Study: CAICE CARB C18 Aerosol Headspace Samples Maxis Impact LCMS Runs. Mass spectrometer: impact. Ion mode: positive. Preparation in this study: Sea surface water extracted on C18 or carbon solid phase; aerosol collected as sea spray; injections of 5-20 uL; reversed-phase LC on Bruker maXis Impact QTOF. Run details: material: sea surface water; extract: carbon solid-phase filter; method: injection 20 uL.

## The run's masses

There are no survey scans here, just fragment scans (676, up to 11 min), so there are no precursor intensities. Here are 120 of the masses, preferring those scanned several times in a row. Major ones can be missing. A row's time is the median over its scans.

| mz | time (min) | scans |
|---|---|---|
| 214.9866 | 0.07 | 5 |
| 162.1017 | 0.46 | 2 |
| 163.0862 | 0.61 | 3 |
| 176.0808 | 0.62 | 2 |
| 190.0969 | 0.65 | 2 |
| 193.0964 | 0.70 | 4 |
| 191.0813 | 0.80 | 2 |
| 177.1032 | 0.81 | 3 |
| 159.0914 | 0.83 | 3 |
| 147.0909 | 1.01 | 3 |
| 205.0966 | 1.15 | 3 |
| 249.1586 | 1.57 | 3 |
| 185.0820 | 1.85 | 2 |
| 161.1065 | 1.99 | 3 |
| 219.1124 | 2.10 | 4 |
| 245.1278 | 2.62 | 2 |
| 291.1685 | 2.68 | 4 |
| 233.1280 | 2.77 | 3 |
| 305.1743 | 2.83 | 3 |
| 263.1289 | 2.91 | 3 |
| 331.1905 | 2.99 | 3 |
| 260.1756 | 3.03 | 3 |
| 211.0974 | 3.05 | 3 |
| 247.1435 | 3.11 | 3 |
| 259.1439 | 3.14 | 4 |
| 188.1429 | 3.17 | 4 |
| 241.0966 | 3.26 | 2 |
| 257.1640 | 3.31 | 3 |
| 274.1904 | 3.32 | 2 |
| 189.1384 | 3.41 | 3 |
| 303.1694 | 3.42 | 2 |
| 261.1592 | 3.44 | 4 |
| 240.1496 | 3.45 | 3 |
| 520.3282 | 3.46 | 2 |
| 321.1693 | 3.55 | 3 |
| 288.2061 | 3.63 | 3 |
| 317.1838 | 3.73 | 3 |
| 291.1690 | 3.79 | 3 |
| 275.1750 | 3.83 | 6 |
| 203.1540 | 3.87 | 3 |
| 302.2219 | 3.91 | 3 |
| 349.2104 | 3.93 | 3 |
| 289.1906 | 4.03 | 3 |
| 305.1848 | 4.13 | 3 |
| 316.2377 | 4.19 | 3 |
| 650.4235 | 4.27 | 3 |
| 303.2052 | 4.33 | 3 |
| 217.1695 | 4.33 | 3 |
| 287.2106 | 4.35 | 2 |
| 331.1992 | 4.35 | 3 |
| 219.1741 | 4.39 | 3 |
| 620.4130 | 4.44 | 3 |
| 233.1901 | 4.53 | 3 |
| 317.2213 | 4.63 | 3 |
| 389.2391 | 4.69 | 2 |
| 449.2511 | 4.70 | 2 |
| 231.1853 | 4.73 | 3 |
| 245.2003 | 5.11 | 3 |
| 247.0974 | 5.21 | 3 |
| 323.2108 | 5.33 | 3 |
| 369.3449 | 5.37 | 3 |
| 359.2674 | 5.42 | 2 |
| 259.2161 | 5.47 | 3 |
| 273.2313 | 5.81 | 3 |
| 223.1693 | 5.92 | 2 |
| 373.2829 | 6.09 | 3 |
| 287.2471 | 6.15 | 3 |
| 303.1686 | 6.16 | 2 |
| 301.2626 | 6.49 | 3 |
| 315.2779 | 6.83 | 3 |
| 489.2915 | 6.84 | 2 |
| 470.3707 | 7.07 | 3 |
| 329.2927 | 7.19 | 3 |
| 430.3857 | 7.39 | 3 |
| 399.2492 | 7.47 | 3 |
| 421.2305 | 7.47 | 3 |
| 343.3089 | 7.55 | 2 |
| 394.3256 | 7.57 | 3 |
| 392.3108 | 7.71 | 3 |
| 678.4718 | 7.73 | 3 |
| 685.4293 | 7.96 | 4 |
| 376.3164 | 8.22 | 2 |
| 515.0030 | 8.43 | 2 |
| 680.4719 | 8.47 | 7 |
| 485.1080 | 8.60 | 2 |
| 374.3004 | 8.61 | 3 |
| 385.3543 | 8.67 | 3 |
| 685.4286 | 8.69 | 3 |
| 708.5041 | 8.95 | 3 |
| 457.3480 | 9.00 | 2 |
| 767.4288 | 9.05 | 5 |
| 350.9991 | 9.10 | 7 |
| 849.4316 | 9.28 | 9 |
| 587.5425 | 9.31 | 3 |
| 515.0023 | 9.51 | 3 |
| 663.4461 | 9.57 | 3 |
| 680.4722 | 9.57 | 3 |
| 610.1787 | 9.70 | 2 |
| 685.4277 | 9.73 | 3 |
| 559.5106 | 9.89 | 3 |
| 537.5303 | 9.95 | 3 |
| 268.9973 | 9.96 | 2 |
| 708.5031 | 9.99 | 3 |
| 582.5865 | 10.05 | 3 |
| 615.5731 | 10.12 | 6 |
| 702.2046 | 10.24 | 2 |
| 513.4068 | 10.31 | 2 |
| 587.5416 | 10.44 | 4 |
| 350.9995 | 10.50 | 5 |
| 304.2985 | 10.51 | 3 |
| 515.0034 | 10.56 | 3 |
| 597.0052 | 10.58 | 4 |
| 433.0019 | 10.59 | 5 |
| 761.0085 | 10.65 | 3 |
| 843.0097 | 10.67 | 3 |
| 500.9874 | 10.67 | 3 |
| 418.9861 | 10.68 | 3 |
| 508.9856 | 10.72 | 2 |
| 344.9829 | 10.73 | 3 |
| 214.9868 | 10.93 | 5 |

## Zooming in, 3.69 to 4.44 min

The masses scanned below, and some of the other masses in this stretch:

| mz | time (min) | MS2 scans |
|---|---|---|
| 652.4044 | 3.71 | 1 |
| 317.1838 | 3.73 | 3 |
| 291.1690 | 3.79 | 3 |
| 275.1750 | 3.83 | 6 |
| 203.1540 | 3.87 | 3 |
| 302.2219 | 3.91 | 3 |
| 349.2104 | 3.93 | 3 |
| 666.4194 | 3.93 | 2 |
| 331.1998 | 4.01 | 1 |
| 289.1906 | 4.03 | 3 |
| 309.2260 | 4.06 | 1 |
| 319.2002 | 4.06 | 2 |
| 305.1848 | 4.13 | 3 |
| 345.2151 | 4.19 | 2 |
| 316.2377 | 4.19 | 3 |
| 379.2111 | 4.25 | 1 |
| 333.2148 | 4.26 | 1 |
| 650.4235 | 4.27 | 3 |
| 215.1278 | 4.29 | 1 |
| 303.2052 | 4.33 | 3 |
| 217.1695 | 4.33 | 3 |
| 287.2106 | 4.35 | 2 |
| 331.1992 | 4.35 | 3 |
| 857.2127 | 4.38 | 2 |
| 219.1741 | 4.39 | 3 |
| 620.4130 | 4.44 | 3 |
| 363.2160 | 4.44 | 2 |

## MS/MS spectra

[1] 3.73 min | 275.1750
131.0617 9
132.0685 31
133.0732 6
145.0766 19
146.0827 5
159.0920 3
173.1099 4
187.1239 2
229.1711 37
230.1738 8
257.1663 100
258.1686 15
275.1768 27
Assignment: Likely 9-(1H-benzimidazol-2-yl)nonanoic acid, O=C(O)CCCCCCCCc1nc2ccccc2[nH]1 (C16H22N2O2, [M+H]+).
Ranked candidates for C16H22N2O2 [M+H]+: 9-(1H-benzimidazol-2-yl)nonanoic acid, O=C(O)CCCCCCCCc1nc2ccccc2[nH]1: 0.71 | something else: 0.29
Assigned peaks: 275.1768 = precursor | 257.1663 = C16H21N2O+ loss of H2O | 229.1711 = C15H21N2+ loss of CH2O2 | 145.0766 = C9H9N2+ (*CCc1nc2ccccc2[nH]1) | 131.0617 = C8H7N2+ (*Cc1nc2ccccc2[nH]1)

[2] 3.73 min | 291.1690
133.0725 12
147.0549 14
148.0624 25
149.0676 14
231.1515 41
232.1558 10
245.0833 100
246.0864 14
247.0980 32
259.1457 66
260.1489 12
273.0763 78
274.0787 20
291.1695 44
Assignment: Tentative composition C16H23N2O3+. This scan alone may not settle the call. Some main peaks are unassigned, so the spectrum may be mixed.

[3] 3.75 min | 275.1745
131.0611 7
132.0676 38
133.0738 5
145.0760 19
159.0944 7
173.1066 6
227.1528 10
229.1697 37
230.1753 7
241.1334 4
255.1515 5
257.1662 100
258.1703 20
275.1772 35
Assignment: [M+H]+ of C16H22N2O2; best candidate, uncertain: 9-(1H-benzimidazol-2-yl)nonanoic acid, O=C(O)CCCCCCCCc1nc2ccccc2[nH]1.
Ranked candidates for C16H22N2O2 [M+H]+: 9-(1H-benzimidazol-2-yl)nonanoic acid, O=C(O)CCCCCCCCc1nc2ccccc2[nH]1: 0.69 | something else: 0.31
Assigned peaks: 275.1772 = precursor | 257.1662 = C16H21N2O+ loss of H2O | 241.1334 = C15H17N2O+ | 229.1697 = C15H21N2+ loss of CH2O2 | 227.1528 = C15H19N2+ loss of CH4O2 | 173.1066 = C11H13N2+ loss of C5H10O2 | 145.0760 = C9H9N2+ loss of C7H14O2 | 131.0611 = C8H7N2+ loss of C8H16O2

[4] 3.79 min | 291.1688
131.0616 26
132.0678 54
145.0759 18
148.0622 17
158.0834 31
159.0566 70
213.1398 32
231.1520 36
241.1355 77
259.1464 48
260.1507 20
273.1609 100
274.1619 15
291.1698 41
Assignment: C16H23N2O3+; most likely C16H22N2O3 as [M+H]+. No structure assigned.
Assigned peaks: 291.1698 = precursor | 273.1609 = C16H21N2O2+ loss of H2O | 259.1464 = C15H19N2O2+ loss of CH4O | 241.1355 = C15H17N2O+ | 213.1398 = C14H17N2+ loss of C2H6O3 | 159.0566 = C9H7N2O+ loss of C7H16O2 | 145.0759 = C9H9N2+ loss of C7H14O3 | 131.0616 = C8H7N2+ loss of C8H16O3

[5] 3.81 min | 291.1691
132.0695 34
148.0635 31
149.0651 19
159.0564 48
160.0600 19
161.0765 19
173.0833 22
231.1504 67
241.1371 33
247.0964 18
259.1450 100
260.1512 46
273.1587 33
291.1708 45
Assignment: C16H23N2O3+; most likely C16H22N2O3 as [M+H]+. No structure assigned.
Assigned peaks: 291.1708 = precursor | 273.1587 = C16H21N2O2+ loss of H2O | 259.1450 = C15H19N2O2+ loss of CH4O | 231.1504 = C14H19N2O+ loss of C2H4O2 | 159.0564 = C9H7N2O+ loss of C7H16O2

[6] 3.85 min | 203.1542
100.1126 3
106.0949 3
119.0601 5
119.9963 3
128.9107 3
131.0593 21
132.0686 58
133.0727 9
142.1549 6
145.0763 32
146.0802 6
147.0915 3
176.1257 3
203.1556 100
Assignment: C13H19N2+; most likely C13H18N2 as [M+H]+. No structure assigned. This scan alone may not settle the call.
Ranked candidates for C13H18N2 [M+H]+: 2-hexyl-1H-benzimidazole, CCCCCCc1nc2ccccc2[nH]1: 0.17 | something else: 0.83
Assigned peaks: 203.1556 = precursor | 147.0915 = C9H11N2+ loss of C4H8 | 145.0763 = C9H9N2+ loss of C4H10 | 131.0593 = C8H7N2+ loss of C5H12 | 119.0601 = C7H7N2+ loss of C6H12 | 100.1126 = C6H14N+ loss of C7H5N

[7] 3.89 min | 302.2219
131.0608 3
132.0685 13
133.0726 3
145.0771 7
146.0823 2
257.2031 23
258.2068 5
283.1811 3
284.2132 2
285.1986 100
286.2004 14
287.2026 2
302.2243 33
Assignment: C18H28N3O+; most likely C18H27N3O as [M+H]+. No structure assigned.
Ranked candidates for C18H27N3O [M+H]+: NC(=O)CCCCCCCCCCc1nc2ccccc2[nH]1 (in silico): 0.21 | something else: 0.79
Assigned peaks: 302.2243 = precursor | 285.1986 = C18H25N2O+ loss of NH3 | 257.2031 = C17H25N2+ loss of CH3NO | 145.0771 = C9H9N2+ loss of C9H19NO

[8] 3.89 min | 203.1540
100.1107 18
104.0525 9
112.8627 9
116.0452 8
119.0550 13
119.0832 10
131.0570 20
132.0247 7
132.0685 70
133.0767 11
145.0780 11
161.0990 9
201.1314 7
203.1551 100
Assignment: C13H19N2+; most likely C13H18N2 as [M+H]+. No structure assigned.
Ranked candidates for C13H18N2 [M+H]+: 2-hexyl-1H-benzimidazole, CCCCCCc1nc2ccccc2[nH]1: 0.28 | something else: 0.72
Assigned peaks: 203.1551 = precursor | 133.0767 = C8H9N2+ loss of C5H10 | 100.1107 = C6H14N+ loss of C7H5N

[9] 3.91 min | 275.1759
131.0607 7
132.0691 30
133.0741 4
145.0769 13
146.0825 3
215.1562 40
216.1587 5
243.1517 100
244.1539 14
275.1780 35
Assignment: C16H23N2O2+; most likely C16H22N2O2 as [M+H]+. No structure assigned.
Ranked candidates for C16H22N2O2 [M+H]+: COC(=O)CCCCCCCc1nc2ccccc2[nH]1 (in silico): 0.22 | something else: 0.78
Assigned peaks: 275.1780 = precursor | 243.1517 = C15H19N2O+ loss of CH4O | 215.1562 = C14H19N2+ loss of C2H4O2 | 145.0769 = C9H9N2+ loss of C7H14O2 | 131.0607 = C8H7N2+ loss of C8H16O2

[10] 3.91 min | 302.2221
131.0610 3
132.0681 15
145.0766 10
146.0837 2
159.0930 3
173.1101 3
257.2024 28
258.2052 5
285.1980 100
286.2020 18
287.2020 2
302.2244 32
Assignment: C18H28N3O+; most likely C18H27N3O as [M+H]+. No structure assigned.
Ranked candidates for C18H27N3O [M+H]+: NC(=O)CCCCCCCCCCc1nc2ccccc2[nH]1 (in silico): 0.21 | something else: 0.79
Assigned peaks: 302.2244 = precursor | 285.1980 = C18H25N2O+ loss of NH3 | 257.2024 = C17H25N2+ loss of CH3NO | 145.0766 = C9H9N2+ loss of C9H19NO

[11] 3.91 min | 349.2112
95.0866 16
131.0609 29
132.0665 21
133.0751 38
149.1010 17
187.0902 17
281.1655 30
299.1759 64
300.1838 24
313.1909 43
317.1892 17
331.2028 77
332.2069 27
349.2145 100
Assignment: C19H29N2O4+; most likely C19H28N2O4 as [M+H]+. No structure assigned.
Assigned peaks: 349.2145 = precursor | 331.2028 = C19H27N2O3+ loss of H2O | 317.1892 = C18H25N2O3+ loss of CH4O | 313.1909 = C19H25N2O2+ loss of 2 H2O | 299.1759 = C18H23N2O2+ | 281.1655 = C18H21N2O+ | 133.0751 = C8H9N2+ | 132.0665 = C5H10NO3+ | 131.0609 = C8H7N2+ | 95.0866 = C7H11+

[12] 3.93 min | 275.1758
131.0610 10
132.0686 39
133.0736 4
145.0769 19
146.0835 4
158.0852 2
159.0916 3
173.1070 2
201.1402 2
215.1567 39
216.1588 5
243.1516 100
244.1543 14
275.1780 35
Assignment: C16H23N2O2+; most likely C16H22N2O2 as [M+H]+. No structure assigned.
Ranked candidates for C16H22N2O2 [M+H]+: COC(=O)CCCCCCCc1nc2ccccc2[nH]1 (in silico): 0.22 | something else: 0.78
Assigned peaks: 275.1780 = precursor | 243.1516 = C15H19N2O+ loss of CH4O | 215.1567 = C14H19N2+ loss of C2H4O2 | 145.0769 = C9H9N2+ loss of C7H14O2 | 131.0610 = C8H7N2+ loss of C8H16O2

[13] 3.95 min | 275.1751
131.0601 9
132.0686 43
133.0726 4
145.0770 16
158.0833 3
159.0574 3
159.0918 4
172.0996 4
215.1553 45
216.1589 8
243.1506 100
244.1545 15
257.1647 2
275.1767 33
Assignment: C16H23N2O2+; most likely C16H22N2O2 as [M+H]+. No structure assigned.
Ranked candidates for C16H22N2O2 [M+H]+: COC(=O)CCCCCCCc1nc2ccccc2[nH]1 (in silico): 0.22 | something else: 0.78
Assigned peaks: 275.1767 = precursor | 243.1506 = C15H19N2O+ loss of CH4O | 215.1553 = C14H19N2+ loss of C2H4O2 | 159.0918 = C10H11N2+ loss of C6H12O2 | 145.0770 = C9H9N2+ loss of C7H14O2 | 131.0601 = C8H7N2+ loss of C8H16O2

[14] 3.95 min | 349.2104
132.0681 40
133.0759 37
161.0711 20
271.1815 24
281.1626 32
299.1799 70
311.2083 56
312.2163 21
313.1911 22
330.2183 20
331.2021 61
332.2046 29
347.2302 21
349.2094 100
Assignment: Tentative composition C19H29N2O4+. This scan alone may not settle the call.
Assigned peaks: 349.2094 = precursor | 331.2021 = C19H27N2O3+ loss of H2O | 313.1911 = C19H25N2O2+ loss of 2 H2O | 271.1815 = C17H23N2O+ loss of C2H6O3 | 161.0711 = C9H9N2O+ loss of C10H20O3 | 133.0759 = C8H9N2+

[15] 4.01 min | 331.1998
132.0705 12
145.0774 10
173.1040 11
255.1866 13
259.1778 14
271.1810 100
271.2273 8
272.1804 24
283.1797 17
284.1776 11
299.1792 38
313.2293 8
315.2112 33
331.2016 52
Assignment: Appears at about the same time as scan 11, and together they fit one molecule, C19H28N2O4, as [M+H]+ there and [M+H-H2O]+ here. The ion is then C19H27N2O3+.
Assigned peaks: 331.2016 = precursor | 283.1797 = C18H23N2O+ loss of CH4O2 | 271.1810 = C17H23N2O+ loss of C2H4O2 | 259.1778 = C16H23N2O+ loss of C3H4O2 | 255.1866 = C17H23N2+ loss of C2H4O3 | 145.0774 = C9H9N2+ loss of C10H18O3

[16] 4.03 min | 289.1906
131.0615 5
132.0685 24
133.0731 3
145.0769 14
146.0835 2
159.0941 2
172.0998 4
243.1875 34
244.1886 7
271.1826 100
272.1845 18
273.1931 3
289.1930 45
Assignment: C17H25N2O2+; most likely C17H24N2O2 as [M+H]+. No structure assigned.
Ranked candidates for C17H24N2O2 [M+H]+: O=C(O)CCCCCCCCCc1nc2ccccc2[nH]1 (in silico): 0.19 | something else: 0.81
Assigned peaks: 289.1930 = precursor | 271.1826 = C17H23N2O+ loss of H2O | 243.1875 = C16H23N2+ loss of CH2O2 | 145.0769 = C9H9N2+ loss of C8H16O2 | 131.0615 = C8H7N2+ loss of C9H18O2

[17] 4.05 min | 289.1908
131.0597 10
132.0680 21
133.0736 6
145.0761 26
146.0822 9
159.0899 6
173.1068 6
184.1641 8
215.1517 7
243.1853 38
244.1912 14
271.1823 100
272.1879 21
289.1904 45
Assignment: C17H25N2O2+; most likely C17H24N2O2 as [M+H]+. No structure assigned.
Ranked candidates for C17H24N2O2 [M+H]+: O=C(O)CCCCCCCCCc1nc2ccccc2[nH]1 (in silico): 0.19 | something else: 0.81
Assigned peaks: 289.1904 = precursor | 271.1823 = C17H23N2O+ loss of H2O | 243.1853 = C16H23N2+ loss of CH2O2 | 215.1517 = C14H19N2+ loss of C3H6O2 | 173.1068 = C11H13N2+ loss of C6H12O2 | 159.0899 = C10H11N2+ loss of C7H14O2 | 145.0761 = C9H9N2+ loss of C8H16O2 | 131.0597 = C8H7N2+ loss of C9H18O2

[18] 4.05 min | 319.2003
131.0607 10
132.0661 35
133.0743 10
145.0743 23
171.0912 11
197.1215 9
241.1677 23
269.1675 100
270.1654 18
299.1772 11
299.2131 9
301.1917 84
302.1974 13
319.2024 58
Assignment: Tentative composition C18H27N2O3+.
Assigned peaks: 319.2024 = precursor | 301.1917 = C18H25N2O2+ loss of H2O | 269.1675 = C17H21N2O+ | 171.0912 = C11H11N2+ loss of C7H16O3 | 145.0743 = C9H9N2+ loss of C9H18O3 | 133.0743 = C8H9N2+ loss of C10H18O3 | 132.0661 = C5H10NO3+ loss of C13H17N | 131.0607 = C8H7N2+ loss of C10H20O3

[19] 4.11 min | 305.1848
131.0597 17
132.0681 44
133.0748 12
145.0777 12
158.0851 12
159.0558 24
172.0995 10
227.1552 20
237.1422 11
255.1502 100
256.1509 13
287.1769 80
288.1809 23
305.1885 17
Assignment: C17H25N2O3+; most likely C17H24N2O3 as [M+H]+. No structure assigned.
Assigned peaks: 305.1885 = precursor | 287.1769 = C17H23N2O2+ loss of H2O | 255.1502 = C16H19N2O+ | 227.1552 = C15H19N2+ loss of C2H6O3 | 159.0558 = C9H7N2O+ loss of C8H18O2 | 145.0777 = C9H9N2+ loss of C8H16O3 | 133.0748 = C8H9N2+ loss of C9H16O3 | 131.0597 = C8H7N2+ loss of C9H18O3

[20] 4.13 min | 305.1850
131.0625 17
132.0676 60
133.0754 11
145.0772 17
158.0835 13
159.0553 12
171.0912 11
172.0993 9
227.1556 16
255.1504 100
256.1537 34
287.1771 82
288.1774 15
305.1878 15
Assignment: C17H25N2O3+; most likely C17H24N2O3 as [M+H]+. No structure assigned.
Assigned peaks: 305.1878 = precursor | 287.1771 = C17H23N2O2+ loss of H2O | 255.1504 = C16H19N2O+ | 227.1556 = C15H19N2+ loss of C2H6O3 | 171.0912 = C11H11N2+ loss of C6H14O3 | 159.0553 = C9H7N2O+ loss of C8H18O2 | 145.0772 = C9H9N2+ loss of C8H16O3 | 133.0754 = C8H9N2+ loss of C9H16O3

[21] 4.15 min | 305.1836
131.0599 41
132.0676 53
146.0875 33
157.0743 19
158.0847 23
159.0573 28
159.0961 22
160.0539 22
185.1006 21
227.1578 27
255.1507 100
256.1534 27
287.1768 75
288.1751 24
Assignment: Ion formula C17H25N2O3+; adduct and structure open. This scan alone may not settle the call. Some main peaks are unassigned, so the spectrum may be mixed.

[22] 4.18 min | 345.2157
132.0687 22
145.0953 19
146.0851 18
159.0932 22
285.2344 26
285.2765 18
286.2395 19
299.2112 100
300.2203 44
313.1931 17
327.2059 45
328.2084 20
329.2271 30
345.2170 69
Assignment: Tentative composition C20H29N2O3+.
Assigned peaks: 345.2170 = precursor | 327.2059 = C20H27N2O2+ loss of H2O | 313.1931 = C19H25N2O2+ loss of CH4O | 299.2112 = C19H27N2O+ loss of CH2O2 | 159.0932 = C10H11N2+ loss of C10H18O3 | 145.0953 = C6H13N2O2+

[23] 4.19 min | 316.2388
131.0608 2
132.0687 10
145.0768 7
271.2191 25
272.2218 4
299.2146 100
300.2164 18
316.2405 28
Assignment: C19H30N3O+; most likely C19H29N3O as [M+H]+. No structure assigned.
Ranked candidates for C19H29N3O [M+H]+: NC(=O)CCCCCCCCCCCc1nc2ccccc2[nH]1 (in silico): 0.21 | something else: 0.79
Assigned peaks: 316.2405 = precursor | 299.2146 = C19H27N2O+ loss of NH3 | 271.2191 = C18H27N2+ loss of CH3NO | 145.0768 = C9H9N2+ loss of C10H21NO

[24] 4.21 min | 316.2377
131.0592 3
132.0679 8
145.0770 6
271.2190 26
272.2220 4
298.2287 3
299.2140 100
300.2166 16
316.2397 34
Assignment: C19H30N3O+; most likely C19H29N3O as [M+H]+. No structure assigned.
Ranked candidates for C19H29N3O [M+H]+: NC(=O)CCCCCCCCCCCc1nc2ccccc2[nH]1 (in silico): 0.21 | something else: 0.79
Assigned peaks: 316.2397 = precursor | 299.2140 = C19H27N2O+ loss of NH3 | 271.2190 = C18H27N2+ loss of CH3NO | 145.0770 = C9H9N2+ loss of C10H21NO

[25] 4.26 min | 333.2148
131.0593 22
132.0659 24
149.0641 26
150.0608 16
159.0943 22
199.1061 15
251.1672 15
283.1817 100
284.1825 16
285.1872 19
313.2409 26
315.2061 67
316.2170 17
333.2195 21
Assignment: Precursor loses H2O to 315.2061. Ranked ion formulas (unconfirmed): C19H29N2O3+ 0.81. The first would be C19H28N2O3 as [M+H]+. If C19H29N2O3+: assigned product ions: 315.2061 C19H27N2O2+, 283.1817 C18H23N2O+, 199.1061 C9H15N2O3+, 132.0659 C5H10NO3+, 131.0593 C8H7N2+. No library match.

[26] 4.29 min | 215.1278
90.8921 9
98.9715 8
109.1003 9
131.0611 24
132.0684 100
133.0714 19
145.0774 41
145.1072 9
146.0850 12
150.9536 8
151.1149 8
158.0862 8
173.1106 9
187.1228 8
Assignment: Ranked ion formulas (unconfirmed): C12H15N4+ 0.19. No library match.

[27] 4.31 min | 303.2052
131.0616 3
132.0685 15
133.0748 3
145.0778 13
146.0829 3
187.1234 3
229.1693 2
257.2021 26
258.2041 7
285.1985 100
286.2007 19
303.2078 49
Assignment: C18H27N2O2+; most likely C18H26N2O2 as [M+H]+. No structure assigned.
Ranked candidates for C18H26N2O2 [M+H]+: O=C(O)CCCCCCCCCCc1nc2ccccc2[nH]1 (in silico): 0.22 | something else: 0.78
Assigned peaks: 303.2078 = precursor | 285.1985 = C18H25N2O+ loss of H2O | 257.2021 = C17H25N2+ loss of CH2O2 | 145.0778 = C9H9N2+ loss of C9H18O2

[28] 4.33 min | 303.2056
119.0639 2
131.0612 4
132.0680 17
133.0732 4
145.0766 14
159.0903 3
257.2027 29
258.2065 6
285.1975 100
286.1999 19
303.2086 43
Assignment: C18H27N2O2+; most likely C18H26N2O2 as [M+H]+. No structure assigned.
Ranked candidates for C18H26N2O2 [M+H]+: O=C(O)CCCCCCCCCCc1nc2ccccc2[nH]1 (in silico): 0.22 | something else: 0.78
Assigned peaks: 303.2086 = precursor | 285.1975 = C18H25N2O+ loss of H2O | 257.2027 = C17H25N2+ loss of CH2O2 | 145.0766 = C9H9N2+ loss of C9H18O2 | 131.0612 = C8H7N2+ loss of C10H20O2

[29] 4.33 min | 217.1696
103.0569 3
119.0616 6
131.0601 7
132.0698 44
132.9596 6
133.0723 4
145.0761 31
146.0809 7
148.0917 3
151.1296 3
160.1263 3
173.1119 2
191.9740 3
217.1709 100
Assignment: C14H21N2+; most likely C14H20N2 as [M+H]+. No structure assigned. This scan alone may not settle the call.
Assigned peaks: 217.1709 = precursor | 145.0761 = C9H9N2+ loss of C5H12 | 131.0601 = C8H7N2+ loss of C6H14 | 119.0616 = C7H7N2+ loss of C7H14

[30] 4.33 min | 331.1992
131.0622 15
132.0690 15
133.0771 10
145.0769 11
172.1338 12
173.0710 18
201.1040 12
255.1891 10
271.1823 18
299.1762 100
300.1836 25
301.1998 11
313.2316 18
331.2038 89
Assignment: Tentative composition C19H27N2O3+.
Assigned peaks: 331.2038 = precursor | 299.1762 = C18H23N2O2+ loss of CH4O | 271.1823 = C17H23N2O+ loss of C2H4O2 | 201.1040 = C12H13N2O+ loss of C7H14O2 | 173.0710 = C10H9N2O+ loss of C9H18O2 | 172.1338 = C9H18NO2+ loss of C10H9NO | 145.0769 = C9H9N2+ loss of C10H18O3 | 133.0771 = C8H9N2+ loss of C11H18O3 | 131.0622 = C8H7N2+

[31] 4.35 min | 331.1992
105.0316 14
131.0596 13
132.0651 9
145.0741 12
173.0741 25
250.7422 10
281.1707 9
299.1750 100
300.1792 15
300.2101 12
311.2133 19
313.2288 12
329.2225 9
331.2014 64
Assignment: Precursor loses CH4O to 299.1750. By mass alone: 132.0651 C5H10NO3+. No confident formula. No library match.

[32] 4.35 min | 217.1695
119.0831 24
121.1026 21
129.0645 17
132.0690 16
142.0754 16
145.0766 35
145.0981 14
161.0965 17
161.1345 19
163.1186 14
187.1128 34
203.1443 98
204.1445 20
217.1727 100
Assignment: Ion formula C14H21N2+; adduct and structure open. This scan alone may not settle the call. Some main peaks are unassigned, so the spectrum may be mixed.

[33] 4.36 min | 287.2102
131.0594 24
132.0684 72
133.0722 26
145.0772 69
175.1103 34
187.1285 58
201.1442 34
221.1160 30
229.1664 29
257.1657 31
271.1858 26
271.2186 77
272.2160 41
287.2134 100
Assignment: Ranked ion formulas (unconfirmed): C18H27N2O+ 0.24. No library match.

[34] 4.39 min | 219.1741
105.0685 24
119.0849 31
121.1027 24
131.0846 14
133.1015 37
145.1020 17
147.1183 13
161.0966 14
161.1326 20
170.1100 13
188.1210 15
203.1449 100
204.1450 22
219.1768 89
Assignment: Ion formula C15H23O+; adduct and structure open. Likely class: Benzene and substituted derivatives.
Assigned peaks: 203.1449 = C14H19O+ loss of CH4 | 161.1326 = C12H17+ loss of C3H6O | 161.0966 = C11H13O+ loss of C4H10 | 147.1183 = C11H15+ loss of C4H8O | 145.1020 = C11H13+ loss of C4H10O | 133.1015 = C10H13+ loss of C5H10O | 131.0846 = C10H11+ loss of C5H12O | 121.1027 = C9H13+ loss of C6H10O | 119.0849 = C9H11+ loss of C6H12O | 105.0685 = C8H9+ loss of C7H14O

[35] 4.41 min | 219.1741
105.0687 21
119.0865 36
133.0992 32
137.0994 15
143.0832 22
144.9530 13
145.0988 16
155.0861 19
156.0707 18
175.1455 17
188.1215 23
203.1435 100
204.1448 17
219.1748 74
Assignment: Tentative composition C15H23O+. Some main peaks are unassigned, so the spectrum may be mixed.

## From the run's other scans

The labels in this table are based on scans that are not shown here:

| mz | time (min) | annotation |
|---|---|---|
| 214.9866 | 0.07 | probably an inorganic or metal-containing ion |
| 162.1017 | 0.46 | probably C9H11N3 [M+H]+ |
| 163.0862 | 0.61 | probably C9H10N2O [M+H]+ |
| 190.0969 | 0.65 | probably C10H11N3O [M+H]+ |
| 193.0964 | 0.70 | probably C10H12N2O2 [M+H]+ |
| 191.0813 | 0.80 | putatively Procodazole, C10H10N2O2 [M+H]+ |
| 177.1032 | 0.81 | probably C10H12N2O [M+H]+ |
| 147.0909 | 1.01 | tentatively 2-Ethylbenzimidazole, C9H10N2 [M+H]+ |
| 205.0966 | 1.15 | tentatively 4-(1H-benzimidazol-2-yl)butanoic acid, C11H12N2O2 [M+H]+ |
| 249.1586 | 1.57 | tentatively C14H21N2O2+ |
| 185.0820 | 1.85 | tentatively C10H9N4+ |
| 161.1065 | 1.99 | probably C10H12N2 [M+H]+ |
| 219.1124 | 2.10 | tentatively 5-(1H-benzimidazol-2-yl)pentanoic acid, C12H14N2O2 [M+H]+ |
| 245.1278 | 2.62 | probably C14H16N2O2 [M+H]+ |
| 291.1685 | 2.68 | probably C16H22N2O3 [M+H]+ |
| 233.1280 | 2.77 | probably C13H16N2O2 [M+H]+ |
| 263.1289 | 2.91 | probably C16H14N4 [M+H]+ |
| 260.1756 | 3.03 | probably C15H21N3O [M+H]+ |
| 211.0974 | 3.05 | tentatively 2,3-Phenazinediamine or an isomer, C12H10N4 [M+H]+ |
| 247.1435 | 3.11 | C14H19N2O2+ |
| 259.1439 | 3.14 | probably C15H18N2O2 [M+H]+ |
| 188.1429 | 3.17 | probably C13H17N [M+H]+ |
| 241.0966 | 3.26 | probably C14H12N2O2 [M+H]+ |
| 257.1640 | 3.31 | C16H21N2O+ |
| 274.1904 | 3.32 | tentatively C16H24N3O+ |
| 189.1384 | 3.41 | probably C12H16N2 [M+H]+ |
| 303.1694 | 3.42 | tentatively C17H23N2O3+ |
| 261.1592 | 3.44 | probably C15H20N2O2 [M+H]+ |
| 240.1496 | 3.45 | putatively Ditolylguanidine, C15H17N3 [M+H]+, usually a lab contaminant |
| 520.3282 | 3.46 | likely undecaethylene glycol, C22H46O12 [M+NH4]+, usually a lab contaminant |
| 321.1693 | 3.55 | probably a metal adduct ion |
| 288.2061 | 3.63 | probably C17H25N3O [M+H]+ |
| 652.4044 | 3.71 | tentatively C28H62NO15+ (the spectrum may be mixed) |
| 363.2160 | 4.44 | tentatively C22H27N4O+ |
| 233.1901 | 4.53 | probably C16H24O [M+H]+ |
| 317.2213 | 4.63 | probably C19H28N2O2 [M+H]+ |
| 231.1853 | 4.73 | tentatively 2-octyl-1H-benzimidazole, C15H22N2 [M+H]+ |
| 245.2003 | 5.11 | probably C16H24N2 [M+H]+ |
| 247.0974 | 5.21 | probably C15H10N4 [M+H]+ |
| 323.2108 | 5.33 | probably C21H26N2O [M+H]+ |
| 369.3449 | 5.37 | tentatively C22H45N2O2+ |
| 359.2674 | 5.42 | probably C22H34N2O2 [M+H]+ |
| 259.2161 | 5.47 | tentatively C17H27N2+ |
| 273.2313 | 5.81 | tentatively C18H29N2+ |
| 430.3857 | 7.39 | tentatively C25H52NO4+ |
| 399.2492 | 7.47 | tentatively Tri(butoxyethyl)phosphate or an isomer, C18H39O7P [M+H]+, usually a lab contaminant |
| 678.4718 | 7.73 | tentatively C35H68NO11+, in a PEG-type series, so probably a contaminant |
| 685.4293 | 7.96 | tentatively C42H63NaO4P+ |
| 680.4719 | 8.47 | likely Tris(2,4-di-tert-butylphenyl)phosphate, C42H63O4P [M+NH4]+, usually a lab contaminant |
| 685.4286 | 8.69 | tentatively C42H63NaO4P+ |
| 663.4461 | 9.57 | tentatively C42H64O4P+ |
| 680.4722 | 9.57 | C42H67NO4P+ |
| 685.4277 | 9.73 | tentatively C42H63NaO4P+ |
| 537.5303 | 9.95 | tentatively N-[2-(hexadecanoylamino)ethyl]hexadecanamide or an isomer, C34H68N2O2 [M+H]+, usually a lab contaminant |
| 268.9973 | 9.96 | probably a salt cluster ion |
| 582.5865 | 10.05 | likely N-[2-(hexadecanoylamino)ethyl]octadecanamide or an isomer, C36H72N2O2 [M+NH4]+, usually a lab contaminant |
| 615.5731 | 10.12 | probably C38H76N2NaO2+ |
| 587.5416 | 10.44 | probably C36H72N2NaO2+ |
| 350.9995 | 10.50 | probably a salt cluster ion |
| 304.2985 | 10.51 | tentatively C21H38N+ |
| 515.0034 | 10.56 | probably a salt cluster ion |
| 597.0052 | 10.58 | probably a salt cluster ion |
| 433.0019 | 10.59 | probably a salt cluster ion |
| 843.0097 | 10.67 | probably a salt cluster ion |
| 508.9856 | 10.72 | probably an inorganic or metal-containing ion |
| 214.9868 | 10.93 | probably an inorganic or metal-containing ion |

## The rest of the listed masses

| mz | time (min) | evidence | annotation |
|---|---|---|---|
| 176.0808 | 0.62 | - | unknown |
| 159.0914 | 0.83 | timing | probably [M+H-H2O]+ of the molecule that gives 177.1032 (C10H12N2O) |
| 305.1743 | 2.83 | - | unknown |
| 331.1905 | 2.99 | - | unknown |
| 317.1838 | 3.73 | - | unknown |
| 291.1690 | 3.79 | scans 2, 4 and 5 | probably C16H22N2O3 [M+H]+ |
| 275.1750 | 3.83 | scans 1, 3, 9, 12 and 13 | likely 9-(1H-benzimidazol-2-yl)nonanoic acid, C16H22N2O2 [M+H]+ |
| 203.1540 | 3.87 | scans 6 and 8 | probably C13H18N2 [M+H]+ |
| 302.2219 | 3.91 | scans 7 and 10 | probably C18H27N3O [M+H]+ |
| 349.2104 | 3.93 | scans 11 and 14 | probably C19H28N2O4 [M+H]+ |
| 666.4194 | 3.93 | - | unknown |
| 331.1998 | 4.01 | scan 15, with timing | probably [M+H-H2O]+ of the molecule that gives 349.2104 (C19H28N2O4) |
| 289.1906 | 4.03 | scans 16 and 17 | probably C17H24N2O2 [M+H]+ |
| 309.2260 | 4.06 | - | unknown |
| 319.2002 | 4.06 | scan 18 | tentatively C18H27N2O3+ |
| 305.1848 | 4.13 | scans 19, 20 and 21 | probably C17H24N2O3 [M+H]+ |
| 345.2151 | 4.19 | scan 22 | tentatively C20H29N2O3+ |
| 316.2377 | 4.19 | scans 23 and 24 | probably C19H29N3O [M+H]+ |
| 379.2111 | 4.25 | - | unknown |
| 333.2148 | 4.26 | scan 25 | unknown |
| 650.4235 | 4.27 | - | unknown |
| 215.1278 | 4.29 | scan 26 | unknown |
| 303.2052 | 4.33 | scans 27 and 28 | probably C18H26N2O2 [M+H]+ |
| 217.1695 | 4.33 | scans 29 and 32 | probably C14H20N2 [M+H]+ |
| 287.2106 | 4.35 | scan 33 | unknown |
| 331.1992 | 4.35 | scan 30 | tentatively C19H27N2O3+ |
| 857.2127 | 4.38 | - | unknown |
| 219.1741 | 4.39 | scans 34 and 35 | C15H23O+ |
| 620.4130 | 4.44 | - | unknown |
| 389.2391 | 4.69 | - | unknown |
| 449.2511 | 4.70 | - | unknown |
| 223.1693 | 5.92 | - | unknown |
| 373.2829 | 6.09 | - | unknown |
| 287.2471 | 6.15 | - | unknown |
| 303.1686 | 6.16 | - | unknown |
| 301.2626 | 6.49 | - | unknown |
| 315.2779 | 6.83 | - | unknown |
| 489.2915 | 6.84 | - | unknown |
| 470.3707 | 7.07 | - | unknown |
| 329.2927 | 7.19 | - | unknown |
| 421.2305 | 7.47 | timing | probably [M+Na]+ of the molecule that gives 399.2492 (tentatively Tri(butoxyethyl)phosphate or an isomer), usually a lab contaminant |
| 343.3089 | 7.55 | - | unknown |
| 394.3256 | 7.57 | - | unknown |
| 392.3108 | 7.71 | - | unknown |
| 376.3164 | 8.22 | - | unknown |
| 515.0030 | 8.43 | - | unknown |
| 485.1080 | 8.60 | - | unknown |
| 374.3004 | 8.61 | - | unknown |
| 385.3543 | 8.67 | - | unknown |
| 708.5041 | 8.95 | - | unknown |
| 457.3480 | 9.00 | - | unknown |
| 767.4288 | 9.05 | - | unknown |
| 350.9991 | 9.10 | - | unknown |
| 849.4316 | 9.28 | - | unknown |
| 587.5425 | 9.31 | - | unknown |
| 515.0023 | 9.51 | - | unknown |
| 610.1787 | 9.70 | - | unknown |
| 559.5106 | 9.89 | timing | probably [M+Na]+ of the molecule that gives 537.5303 (tentatively N-[2-(hexadecanoylamino)ethyl]hexadecanamide or an isomer), usually a lab contaminant |
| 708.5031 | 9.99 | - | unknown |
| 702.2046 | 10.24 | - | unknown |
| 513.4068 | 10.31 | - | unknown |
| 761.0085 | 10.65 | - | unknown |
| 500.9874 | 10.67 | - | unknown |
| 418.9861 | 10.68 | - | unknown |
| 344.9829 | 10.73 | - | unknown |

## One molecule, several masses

- At 0.81 min, 2 masses probably come from one molecule, C10H12N2O: 177.1032 [M+H]+ and 159.0914 [M+H-H2O]+.
- At 3.93 min, 2 masses probably come from one molecule, C19H28N2O4: 349.2104 [M+H]+ and 331.1998 [M+H-H2O]+.
- At 7.47 min, 2 masses probably come from one molecule, tentatively Tri(butoxyethyl)phosphate or an isomer (C18H39O7P), usually a lab contaminant: 399.2492 [M+H]+ and 421.2305 [M+Na]+.
- At 9.95 min, 2 masses probably come from one molecule, tentatively N-[2-(hexadecanoylamino)ethyl]hexadecanamide or an isomer (C34H68N2O2), usually a lab contaminant: 537.5303 [M+H]+ and 559.5106 [M+Na]+.